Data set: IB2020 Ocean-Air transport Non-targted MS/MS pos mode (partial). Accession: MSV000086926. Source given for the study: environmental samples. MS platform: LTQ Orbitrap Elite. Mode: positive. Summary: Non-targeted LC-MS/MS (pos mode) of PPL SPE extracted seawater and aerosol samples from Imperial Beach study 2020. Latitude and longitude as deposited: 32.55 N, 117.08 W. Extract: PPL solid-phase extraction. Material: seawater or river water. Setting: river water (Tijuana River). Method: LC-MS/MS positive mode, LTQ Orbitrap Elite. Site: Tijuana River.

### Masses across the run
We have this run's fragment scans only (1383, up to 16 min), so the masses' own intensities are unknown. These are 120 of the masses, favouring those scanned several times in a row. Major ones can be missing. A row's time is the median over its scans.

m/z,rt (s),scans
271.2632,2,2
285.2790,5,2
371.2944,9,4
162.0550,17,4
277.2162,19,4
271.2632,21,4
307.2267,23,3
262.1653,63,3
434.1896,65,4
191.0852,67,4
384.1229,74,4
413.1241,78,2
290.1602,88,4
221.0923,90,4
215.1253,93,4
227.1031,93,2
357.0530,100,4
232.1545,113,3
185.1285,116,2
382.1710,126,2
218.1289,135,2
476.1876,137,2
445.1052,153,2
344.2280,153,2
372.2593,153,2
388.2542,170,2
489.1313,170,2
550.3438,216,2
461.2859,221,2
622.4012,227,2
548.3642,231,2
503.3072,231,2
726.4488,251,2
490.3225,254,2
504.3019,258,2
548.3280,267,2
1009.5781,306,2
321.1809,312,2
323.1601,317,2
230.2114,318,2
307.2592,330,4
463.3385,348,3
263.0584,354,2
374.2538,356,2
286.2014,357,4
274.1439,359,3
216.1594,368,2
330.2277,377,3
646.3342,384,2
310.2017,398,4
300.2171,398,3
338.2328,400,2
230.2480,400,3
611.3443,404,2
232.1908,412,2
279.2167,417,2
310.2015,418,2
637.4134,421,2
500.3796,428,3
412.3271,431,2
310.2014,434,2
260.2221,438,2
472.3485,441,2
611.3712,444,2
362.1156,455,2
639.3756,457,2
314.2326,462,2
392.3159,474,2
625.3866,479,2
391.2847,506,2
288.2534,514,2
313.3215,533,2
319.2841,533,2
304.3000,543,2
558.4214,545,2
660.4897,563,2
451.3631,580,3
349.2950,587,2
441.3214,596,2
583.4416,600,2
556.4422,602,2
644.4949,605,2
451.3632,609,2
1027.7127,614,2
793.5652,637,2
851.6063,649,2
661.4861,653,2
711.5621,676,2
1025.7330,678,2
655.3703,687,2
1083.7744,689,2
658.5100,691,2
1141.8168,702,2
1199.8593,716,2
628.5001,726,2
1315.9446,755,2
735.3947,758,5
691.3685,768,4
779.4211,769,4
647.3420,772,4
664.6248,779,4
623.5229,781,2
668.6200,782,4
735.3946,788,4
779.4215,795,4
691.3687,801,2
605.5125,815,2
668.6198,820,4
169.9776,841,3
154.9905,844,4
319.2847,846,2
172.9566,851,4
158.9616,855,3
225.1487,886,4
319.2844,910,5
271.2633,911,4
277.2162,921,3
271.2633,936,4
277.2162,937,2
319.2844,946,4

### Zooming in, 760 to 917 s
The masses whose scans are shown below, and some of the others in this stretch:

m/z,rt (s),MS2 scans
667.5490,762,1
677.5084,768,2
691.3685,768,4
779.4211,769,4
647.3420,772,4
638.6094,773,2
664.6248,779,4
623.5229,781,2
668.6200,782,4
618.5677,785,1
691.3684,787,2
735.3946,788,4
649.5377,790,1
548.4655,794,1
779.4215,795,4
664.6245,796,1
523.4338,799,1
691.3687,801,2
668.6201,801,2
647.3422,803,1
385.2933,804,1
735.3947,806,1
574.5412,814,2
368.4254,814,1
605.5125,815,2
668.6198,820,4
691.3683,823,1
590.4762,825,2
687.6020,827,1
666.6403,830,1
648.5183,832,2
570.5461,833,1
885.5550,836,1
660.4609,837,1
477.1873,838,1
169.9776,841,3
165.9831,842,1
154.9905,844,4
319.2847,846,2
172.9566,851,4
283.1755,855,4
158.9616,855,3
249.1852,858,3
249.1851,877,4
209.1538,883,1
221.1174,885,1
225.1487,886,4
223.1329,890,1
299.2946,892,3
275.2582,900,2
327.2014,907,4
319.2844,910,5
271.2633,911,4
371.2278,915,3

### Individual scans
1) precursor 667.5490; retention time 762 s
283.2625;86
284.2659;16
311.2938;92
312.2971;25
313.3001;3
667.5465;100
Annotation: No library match. Ranked ion formulas (unconfirmed): C40H75O7+ 0.10.

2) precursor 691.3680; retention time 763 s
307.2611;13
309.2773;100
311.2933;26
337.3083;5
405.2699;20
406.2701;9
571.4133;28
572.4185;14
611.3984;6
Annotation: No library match. Ranked ion formulas (unconfirmed): C41H57O5P2+ 0.15.

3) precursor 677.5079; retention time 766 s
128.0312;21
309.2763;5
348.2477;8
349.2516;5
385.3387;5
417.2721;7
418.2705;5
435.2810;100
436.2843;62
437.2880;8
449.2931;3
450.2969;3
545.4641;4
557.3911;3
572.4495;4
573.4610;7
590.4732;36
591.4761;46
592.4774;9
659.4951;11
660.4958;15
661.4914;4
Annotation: Ion C37H70N2NaO7+, likely [M+Na]+ of C37H70N2O7; structure open. Likely class: Carboxylic acids and derivatives.
Chance of each structure for C37H70N2O7 [M+Na]+:
- CC(C)CCCCCCCCCCCC(=O)OC(CCCCCCCCCCCC(C)C)CC(=O)NCC(=O)NC(CO)C(=O)O (48%)
- NAGlySer 15:0/17:0, CCCCCCCCCCCCCCC(=O)OC(CCCCCCCC)CCCCCCCC(=O)NCC(=O)NC(CO)C(=O)O (7%)
- CCCC(C)CCCCCCCCCC(CC(=O)NCC(=O)NC(CO)C(=O)O)OC(=O)CCCCCCCCCCCC(C)C (5%)
- not listed (40%)
Fragment ions:
- 659.4951: C37H68N2NaO6+
- 590.4732: C34H65NNaO5+
- 573.4610: C35H61N2O4+
- 435.2810: C22H40N2NaO5+
- 349.2516: C25H33O+
- 128.0312: C3H7NNaO3+

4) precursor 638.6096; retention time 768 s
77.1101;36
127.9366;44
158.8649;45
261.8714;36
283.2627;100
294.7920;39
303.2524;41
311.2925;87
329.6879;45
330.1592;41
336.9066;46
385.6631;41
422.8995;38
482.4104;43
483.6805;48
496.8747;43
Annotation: Tentative composition C40H80NO4+. This scan alone may not settle the call.

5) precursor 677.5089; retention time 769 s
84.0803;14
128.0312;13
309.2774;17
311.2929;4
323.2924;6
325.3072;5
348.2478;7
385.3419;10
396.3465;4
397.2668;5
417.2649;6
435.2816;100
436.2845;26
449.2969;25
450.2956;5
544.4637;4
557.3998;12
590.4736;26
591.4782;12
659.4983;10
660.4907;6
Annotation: [M+Na]+ of C37H70N2O7; a weak lead is CC(C)CCCCCCCCCCCC(=O)OC(CCCCCCCCCCCC(C)C)CC(=O)NCC(=O)NC(CO)C(=O)O or something close to it.
Chance of each structure for C37H70N2O7 [M+Na]+:
- CC(C)CCCCCCCCCCCC(=O)OC(CCCCCCCCCCCC(C)C)CC(=O)NCC(=O)NC(CO)C(=O)O (35%)
- NAGlySer 15:0/17:0, CCCCCCCCCCCCCCC(=O)OC(CCCCCCCC)CCCCCCCC(=O)NCC(=O)NC(CO)C(=O)O (6%)
- not listed (59%)
Fragment ions:
- 449.2969: C23H42N2NaO5+
- 435.2816: C22H40N2NaO5+
- 397.2668: C21H37N2O5+
- 396.3465: C24H46NO3+
- 323.2924: C21H39O2+
- 309.2774: C20H37O2+
- 128.0312: C3H7NNaO3+
- 84.0803: C5H10N+

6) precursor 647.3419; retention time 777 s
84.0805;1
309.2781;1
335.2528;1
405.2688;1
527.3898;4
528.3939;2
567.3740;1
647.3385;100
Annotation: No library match. No formula scored well. Mass differences fit HPO3 to 567.3740. By mass alone: 84.0805 C5H10N+. Commonly read as 84.0805 (lysine or pipecolate immonium), though other structures fit.

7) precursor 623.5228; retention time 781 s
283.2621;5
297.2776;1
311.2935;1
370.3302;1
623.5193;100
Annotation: Tentative composition C36H72NaO6+. Another ion of the same compound would help confirm this.
Fragment ions:
- 623.5193: precursor
- 311.2935: C20H39O2+
- 297.2776: C19H37O2+
- 283.2621: C18H35O2+

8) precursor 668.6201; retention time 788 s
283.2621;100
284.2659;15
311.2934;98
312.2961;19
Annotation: Tentative composition C41H82NO5+.
Fragment ions:
- 311.2934: C20H39O2+
- 283.2621: C18H35O2+

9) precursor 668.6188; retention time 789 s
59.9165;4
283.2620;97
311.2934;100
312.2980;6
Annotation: Tentative composition C41H82NO5+.
Fragment ions:
- 311.2934: C20H39O2+
- 283.2620: C18H35O2+

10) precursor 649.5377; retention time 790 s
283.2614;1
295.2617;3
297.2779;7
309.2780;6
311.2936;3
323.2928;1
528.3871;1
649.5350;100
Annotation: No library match. Ranked ion formulas (unconfirmed): C38H74NaO6+ 0.28.

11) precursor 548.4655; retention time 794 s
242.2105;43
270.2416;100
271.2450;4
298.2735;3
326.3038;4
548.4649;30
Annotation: Tentative composition C32H63NNaO4+. Another ion of the same compound would help confirm this.
Fragment ions:
- 548.4649: precursor
- 270.2416: C16H32NO2+
- 242.2105: C14H28NO2+

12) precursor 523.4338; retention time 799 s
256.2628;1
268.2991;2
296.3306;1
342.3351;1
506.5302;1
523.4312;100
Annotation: The ion is C30H60NaO5+. Another ion of the same compound would help confirm this.

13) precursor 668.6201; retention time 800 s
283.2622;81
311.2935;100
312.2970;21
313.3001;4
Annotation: Tentative composition C41H82NO5+.
Fragment ions:
- 311.2935: C20H39O2+
- 283.2622: C18H35O2+

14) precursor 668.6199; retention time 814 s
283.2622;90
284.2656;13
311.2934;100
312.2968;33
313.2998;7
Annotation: Tentative composition C41H82NO5+.
Fragment ions:
- 311.2934: C20H39O2+
- 283.2622: C18H35O2+

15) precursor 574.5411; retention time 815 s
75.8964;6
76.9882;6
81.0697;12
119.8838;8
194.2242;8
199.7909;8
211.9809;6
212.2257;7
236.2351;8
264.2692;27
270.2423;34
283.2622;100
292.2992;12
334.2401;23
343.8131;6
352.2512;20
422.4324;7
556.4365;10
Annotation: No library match. Ranked ion formulas (unconfirmed): C34H72NO5+ 0.41. By mass alone: 81.0697 C6H9+.

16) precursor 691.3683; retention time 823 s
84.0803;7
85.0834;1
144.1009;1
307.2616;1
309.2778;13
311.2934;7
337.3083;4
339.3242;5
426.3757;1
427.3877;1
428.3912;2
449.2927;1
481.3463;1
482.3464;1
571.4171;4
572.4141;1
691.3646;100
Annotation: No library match. No formula scored well. By mass alone: 144.1009 C7H14NO2+, 84.0803 C5H10N+. Commonly read as 84.0803 (lysine or pipecolate immonium), though other structures fit.

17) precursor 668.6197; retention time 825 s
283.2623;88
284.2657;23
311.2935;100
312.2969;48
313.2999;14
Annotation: Tentative composition C41H82NO5+.
Fragment ions:
- 311.2935: C20H39O2+
- 283.2623: C18H35O2+

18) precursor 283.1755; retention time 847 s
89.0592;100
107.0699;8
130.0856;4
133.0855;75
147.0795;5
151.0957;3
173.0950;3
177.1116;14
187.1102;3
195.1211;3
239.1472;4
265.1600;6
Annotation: [M+H]+ of C12H26O7. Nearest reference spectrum Hexaethylene glycol, OCCOCCOCCOCCOCCOCCO; the fit is partial, so an isomer is as likely.
Fragment ions:
- 239.1472: C10H23O6+
- 195.1211: C8H19O5+
- 177.1116: C8H17O4+
- 151.0957: C6H15O4+
- 133.0855: C6H13O3+
- 89.0592: C4H9O2+

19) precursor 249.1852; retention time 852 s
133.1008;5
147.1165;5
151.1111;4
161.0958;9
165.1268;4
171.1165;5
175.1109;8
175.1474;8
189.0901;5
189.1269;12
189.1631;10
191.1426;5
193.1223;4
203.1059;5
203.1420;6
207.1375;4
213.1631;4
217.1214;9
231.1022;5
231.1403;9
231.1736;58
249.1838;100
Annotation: The ion is C16H25O2+.
Fragment ions:
- 249.1838: precursor
- 231.1736: C16H23O+
- 213.1631: C16H21+
- 207.1375: C13H19O2+
- 203.1420: C14H19O+
- 193.1223: C12H17O2+
- 191.1426: C13H19O+
- 189.1631: C14H21+
- 189.1269: C13H17O+
- 175.1474: C13H19+
- 175.1109: C12H15O+
- 171.1165: C13H15+
- 165.1268: C11H17O+
- 161.0958: C11H13O+
- 151.1111: C10H15O+
- 147.1165: C11H15+
- 133.1008: C10H13+

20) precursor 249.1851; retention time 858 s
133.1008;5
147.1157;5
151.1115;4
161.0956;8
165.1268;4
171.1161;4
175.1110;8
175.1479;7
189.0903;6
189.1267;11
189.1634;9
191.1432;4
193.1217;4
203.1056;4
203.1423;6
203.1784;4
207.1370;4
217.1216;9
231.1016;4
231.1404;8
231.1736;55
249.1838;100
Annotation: The ion is C16H25O2+.
Fragment ions:
- 249.1838: precursor
- 231.1736: C16H23O+
- 207.1370: C13H19O2+
- 203.1784: C15H23+
- 203.1423: C14H19O+
- 193.1217: C12H17O2+
- 189.1634: C14H21+
- 189.1267: C13H17O+
- 175.1479: C13H19+
- 175.1110: C12H15O+
- 171.1161: C13H15+
- 165.1268: C11H17O+
- 161.0956: C11H13O+
- 151.1115: C10H15O+
- 147.1157: C11H15+
- 133.1008: C10H13+

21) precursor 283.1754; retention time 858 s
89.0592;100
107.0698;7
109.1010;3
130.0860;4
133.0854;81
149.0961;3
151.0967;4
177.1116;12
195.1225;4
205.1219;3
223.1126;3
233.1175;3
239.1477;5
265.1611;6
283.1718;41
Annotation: Formula C12H26O7, ion [M+H]+. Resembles Hexaethylene glycol (OCCOCCOCCOCCOCCOCCO) but not peak for peak; possibly an isomer.
Fragment ions:
- 283.1718: precursor
- 239.1477: C10H23O6+
- 195.1225: C8H19O5+
- 177.1116: C8H17O4+
- 151.0967: C6H15O4+
- 133.0854: C6H13O3+
- 89.0592: C4H9O2+

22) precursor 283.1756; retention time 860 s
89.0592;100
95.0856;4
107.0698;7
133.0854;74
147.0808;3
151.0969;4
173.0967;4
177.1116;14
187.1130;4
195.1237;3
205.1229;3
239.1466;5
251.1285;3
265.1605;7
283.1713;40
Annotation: The ion is C12H27O7+. May be an in-source fragment.
Fragment ions:
- 283.1713: precursor
- 177.1116: C8H17O4+
- 133.0854: C6H13O3+
- 107.0698: C4H11O3+
- 89.0592: C4H9O2+

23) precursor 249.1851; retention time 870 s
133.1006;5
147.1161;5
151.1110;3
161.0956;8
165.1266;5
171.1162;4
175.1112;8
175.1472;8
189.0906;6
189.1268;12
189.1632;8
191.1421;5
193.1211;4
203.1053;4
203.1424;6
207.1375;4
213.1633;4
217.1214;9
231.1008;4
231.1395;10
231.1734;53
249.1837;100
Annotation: The ion is C16H25O2+.
Fragment ions:
- 249.1837: precursor
- 231.1734: C16H23O+
- 213.1633: C16H21+
- 207.1375: C13H19O2+
- 203.1424: C14H19O+
- 193.1211: C12H17O2+
- 191.1421: C13H19O+
- 189.1632: C14H21+
- 189.1268: C13H17O+
- 175.1472: C13H19+
- 175.1112: C12H15O+
- 171.1162: C13H15+
- 165.1266: C11H17O+
- 161.0956: C11H13O+
- 151.1110: C10H15O+
- 147.1161: C11H15+
- 133.1006: C10H13+

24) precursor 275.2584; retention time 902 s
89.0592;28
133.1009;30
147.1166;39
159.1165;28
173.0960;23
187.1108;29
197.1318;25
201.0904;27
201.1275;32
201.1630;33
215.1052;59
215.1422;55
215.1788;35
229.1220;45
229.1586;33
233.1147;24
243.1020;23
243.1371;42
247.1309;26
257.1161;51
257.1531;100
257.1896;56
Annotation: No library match. No formula scored well. By mass alone: 89.0592 C4H9O2+. Commonly read as 89.0592 (polyethylene glycol unit), though other structures fit.

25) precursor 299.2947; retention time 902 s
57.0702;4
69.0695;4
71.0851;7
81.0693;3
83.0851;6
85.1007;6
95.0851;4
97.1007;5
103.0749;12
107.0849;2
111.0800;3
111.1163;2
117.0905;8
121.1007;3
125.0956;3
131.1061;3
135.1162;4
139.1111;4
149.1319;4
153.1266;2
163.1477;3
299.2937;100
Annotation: [M+H]+ of C19H38O2; a weak lead is Methyl stearate, CCCCCCCCCCCCCCCCCC(=O)OC or something close to it. Likely class: Fatty Acyls.
Chance of each structure for C19H38O2 [M+H]+:
- Methyl stearate, CCCCCCCCCCCCCCCCCC(=O)OC (43%)
- not listed (57%)
Fragment ions:
- 299.2937: precursor
- 163.1477: C12H19+
- 153.1266: C10H17O+
- 149.1319: C11H17+
- 139.1111: C9H15O+
- 135.1162: C10H15+
- 131.1061: C7H15O2+
- 125.0956: C8H13O+
- 121.1007: C9H13+
- 117.0905: C6H13O2+
- 111.1163: C8H15+
- 111.0800: C7H11O+
- 107.0849: C8H11+
- 103.0749: C5H11O2+
- 97.1007: C7H13+
- 95.0851: C7H11+
- 85.1007: C6H13+
- 83.0851: C6H11+
- 81.0693: C6H9+
- 71.0851: C5H11+
- 69.0695: C5H9+
- 57.0702: C4H9+

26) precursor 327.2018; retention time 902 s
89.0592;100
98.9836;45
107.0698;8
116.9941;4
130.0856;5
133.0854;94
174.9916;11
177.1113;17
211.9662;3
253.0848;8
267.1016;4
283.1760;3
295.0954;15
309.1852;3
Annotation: [M+H]+ of C14H30O8; probably heptaethylene glycol, OCCOCCOCCOCCOCCOCCOCCO or a near isomer.
Chance of each structure for C14H30O8 [M+H]+:
- heptaethylene glycol, OCCOCCOCCOCCOCCOCCOCCO (47%)
- not listed (53%)
Fragment ions:
- 177.1113: C8H17O4+
- 133.0854: C6H13O3+
- 107.0698: C4H11O3+
- 89.0592: C4H9O2+

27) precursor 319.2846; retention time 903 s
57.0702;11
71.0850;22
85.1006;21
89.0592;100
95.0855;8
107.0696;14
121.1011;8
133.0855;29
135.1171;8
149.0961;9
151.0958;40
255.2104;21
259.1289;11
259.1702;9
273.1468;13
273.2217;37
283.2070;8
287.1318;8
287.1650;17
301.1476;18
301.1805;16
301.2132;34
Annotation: [M+H]+ of C18H38O4; probably Triethylene Glycol Monododecyl Ether, CCCCCCCCCCCCOCCOCCOCCO or a near isomer. Likely class: Organooxygen compounds.
Chance of each structure for C18H38O4 [M+H]+:
- Triethylene Glycol Monododecyl Ether, CCCCCCCCCCCCOCCOCCOCCO (31%)
- not listed (69%)
Fragment ions:
- 151.0958: C6H15O4+
- 135.1171: C10H15+
- 121.1011: C9H13+
- 107.0696: C4H11O3+
- 95.0855: C7H11+
- 85.1006: C6H13+
- 71.0850: C5H11+
- 57.0702: C4H9+

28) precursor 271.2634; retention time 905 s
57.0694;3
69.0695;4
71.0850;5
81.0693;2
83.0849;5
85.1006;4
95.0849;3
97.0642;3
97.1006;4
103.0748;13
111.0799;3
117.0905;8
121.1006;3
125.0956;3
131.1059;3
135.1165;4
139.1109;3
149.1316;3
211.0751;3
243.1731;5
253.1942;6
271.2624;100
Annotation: Ion C17H35O2+, likely [M+H]+ of C17H34O2; structure open. Likely class: Fatty Acyls.
Chance of each structure for C17H34O2 [M+H]+:
- Methyl hexadecanoate, CCCCCCCCCCCCCCCC(=O)OC (13%)
- not listed (87%)
Fragment ions:
- 271.2624: precursor
- 149.1316: C11H17+
- 139.1109: C9H15O+
- 135.1165: C10H15+
- 131.1059: C7H15O2+
- 125.0956: C8H13O+
- 121.1006: C9H13+
- 117.0905: C6H13O2+
- 111.0799: C7H11O+
- 103.0748: C5H11O2+
- 97.1006: C7H13+
- 97.0642: C6H9O+
- 95.0849: C7H11+
- 85.1006: C6H13+
- 83.0849: C6H11+
- 81.0693: C6H9+
- 71.0850: C5H11+
- 69.0695: C5H9+
- 57.0694: C4H9+

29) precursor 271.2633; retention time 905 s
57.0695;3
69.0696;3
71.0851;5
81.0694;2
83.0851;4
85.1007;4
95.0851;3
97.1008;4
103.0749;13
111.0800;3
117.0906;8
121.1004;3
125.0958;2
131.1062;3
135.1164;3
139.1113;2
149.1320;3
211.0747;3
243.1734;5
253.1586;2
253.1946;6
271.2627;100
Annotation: Ion C17H35O2+, likely [M+H]+ of C17H34O2; structure open.
Chance of each structure for C17H34O2 [M+H]+:
- Methyl hexadecanoate, CCCCCCCCCCCCCCCC(=O)OC (13%)
- not listed (87%)
Fragment ions:
- 271.2627: precursor
- 149.1320: C11H17+
- 139.1113: C9H15O+
- 135.1164: C10H15+
- 131.1062: C7H15O2+
- 125.0958: C8H13O+
- 121.1004: C9H13+
- 117.0906: C6H13O2+
- 111.0800: C7H11O+
- 103.0749: C5H11O2+
- 97.1008: C7H13+
- 95.0851: C7H11+
- 85.1007: C6H13+
- 83.0851: C6H11+
- 81.0694: C6H9+
- 71.0851: C5H11+
- 69.0696: C5H9+
- 57.0695: C4H9+

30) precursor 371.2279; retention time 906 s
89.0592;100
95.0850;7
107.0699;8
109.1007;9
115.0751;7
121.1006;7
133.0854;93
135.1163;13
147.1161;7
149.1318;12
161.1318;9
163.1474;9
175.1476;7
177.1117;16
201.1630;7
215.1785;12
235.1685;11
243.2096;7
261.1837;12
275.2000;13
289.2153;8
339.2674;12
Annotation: [M+H]+ of C16H34O9; probably Octaethylene glycol, OCCOCCOCCOCCOCCOCCOCCOCCO or a near isomer.
Chance of each structure for C16H34O9 [M+H]+:
- Octaethylene glycol, OCCOCCOCCOCCOCCOCCOCCOCCO (30%)
- not listed (70%)
Fragment ions:
- 235.1685: C15H23O2+
- 201.1630: C15H21+
- 177.1117: C8H17O4+
- 175.1476: C13H19+
- 163.1474: C12H19+
- 161.1318: C12H17+
- 149.1318: C11H17+
- 147.1161: C11H15+
- 135.1163: C10H15+
- 133.0854: C6H13O3+
- 121.1006: C9H13+
- 115.0751: C6H11O2+
- 109.1007: C8H13+
- 107.0699: C4H11O3+
- 95.0850: C7H11+
- 89.0592: C4H9O2+

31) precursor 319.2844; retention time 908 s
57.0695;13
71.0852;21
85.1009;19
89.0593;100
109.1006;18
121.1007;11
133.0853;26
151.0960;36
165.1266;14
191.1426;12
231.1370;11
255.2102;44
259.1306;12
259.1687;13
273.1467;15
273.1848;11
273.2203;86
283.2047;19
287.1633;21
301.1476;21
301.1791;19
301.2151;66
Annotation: [M+H]+ of C18H38O4; probably Triethylene Glycol Monododecyl Ether, CCCCCCCCCCCCOCCOCCOCCO or a near isomer.

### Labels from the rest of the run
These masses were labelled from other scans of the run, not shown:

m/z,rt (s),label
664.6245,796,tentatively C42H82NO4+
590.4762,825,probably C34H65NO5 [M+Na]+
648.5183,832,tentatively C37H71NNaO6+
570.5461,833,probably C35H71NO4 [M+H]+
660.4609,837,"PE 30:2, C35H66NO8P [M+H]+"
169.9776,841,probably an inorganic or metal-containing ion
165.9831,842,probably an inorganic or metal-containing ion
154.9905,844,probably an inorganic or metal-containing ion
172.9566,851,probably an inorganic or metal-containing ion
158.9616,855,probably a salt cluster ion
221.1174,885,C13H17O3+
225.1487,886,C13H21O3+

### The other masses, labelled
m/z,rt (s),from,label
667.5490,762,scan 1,unassigned
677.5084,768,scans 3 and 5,"tentatively CC(C)CCCCCCCCCCCC(=O)OC(CCCCCCCCCCCC(C)C)CC(=O)NCC(=O)NC(CO)C(=O)O or an isomer, C37H70N2O7 [M+Na]+"
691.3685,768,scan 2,unassigned
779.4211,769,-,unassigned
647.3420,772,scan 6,unassigned
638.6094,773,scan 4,tentatively C40H80NO4+
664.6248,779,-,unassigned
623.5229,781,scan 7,tentatively C36H72NaO6+
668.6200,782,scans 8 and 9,tentatively C41H82NO5+
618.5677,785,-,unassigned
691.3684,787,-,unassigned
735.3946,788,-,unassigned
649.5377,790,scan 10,unassigned
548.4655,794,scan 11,tentatively C32H63NNaO4+
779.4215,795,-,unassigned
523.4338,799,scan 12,probably C30H60NaO5+
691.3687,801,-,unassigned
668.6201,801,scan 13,tentatively C41H82NO5+
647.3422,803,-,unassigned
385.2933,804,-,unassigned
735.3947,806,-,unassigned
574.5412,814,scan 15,unassigned
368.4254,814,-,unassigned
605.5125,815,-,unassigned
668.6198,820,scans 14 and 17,tentatively C41H82NO5+
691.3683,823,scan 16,unassigned
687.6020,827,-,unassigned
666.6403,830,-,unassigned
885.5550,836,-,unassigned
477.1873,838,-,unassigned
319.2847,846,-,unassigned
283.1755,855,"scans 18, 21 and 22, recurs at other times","tentatively Hexaethylene glycol or an isomer, C12H26O7 [M+H]+, usually a lab contaminant (perhaps background, or a peak's tail)"
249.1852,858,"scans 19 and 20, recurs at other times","C16H25O2+ (perhaps background, or a peak's tail)"
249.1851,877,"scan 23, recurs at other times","C16H25O2+ (perhaps background, or a peak's tail)"
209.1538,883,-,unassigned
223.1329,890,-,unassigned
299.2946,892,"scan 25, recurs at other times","tentatively Methyl stearate or an isomer, C19H38O2 [M+H]+ (perhaps background, or a peak's tail)"
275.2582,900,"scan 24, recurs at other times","unassigned (perhaps background, or a peak's tail)"
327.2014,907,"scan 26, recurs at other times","likely heptaethylene glycol or an isomer, C14H30O8 [M+H]+, usually a lab contaminant (perhaps background, or a peak's tail)"
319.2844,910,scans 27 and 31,"likely Triethylene Glycol Monododecyl Ether or an isomer, C18H38O4 [M+H]+, usually a lab contaminant"
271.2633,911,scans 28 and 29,probably C17H34O2 [M+H]+
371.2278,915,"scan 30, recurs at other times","likely Octaethylene glycol or an isomer, C16H34O9 [M+H]+, usually a lab contaminant (perhaps background, or a peak's tail)"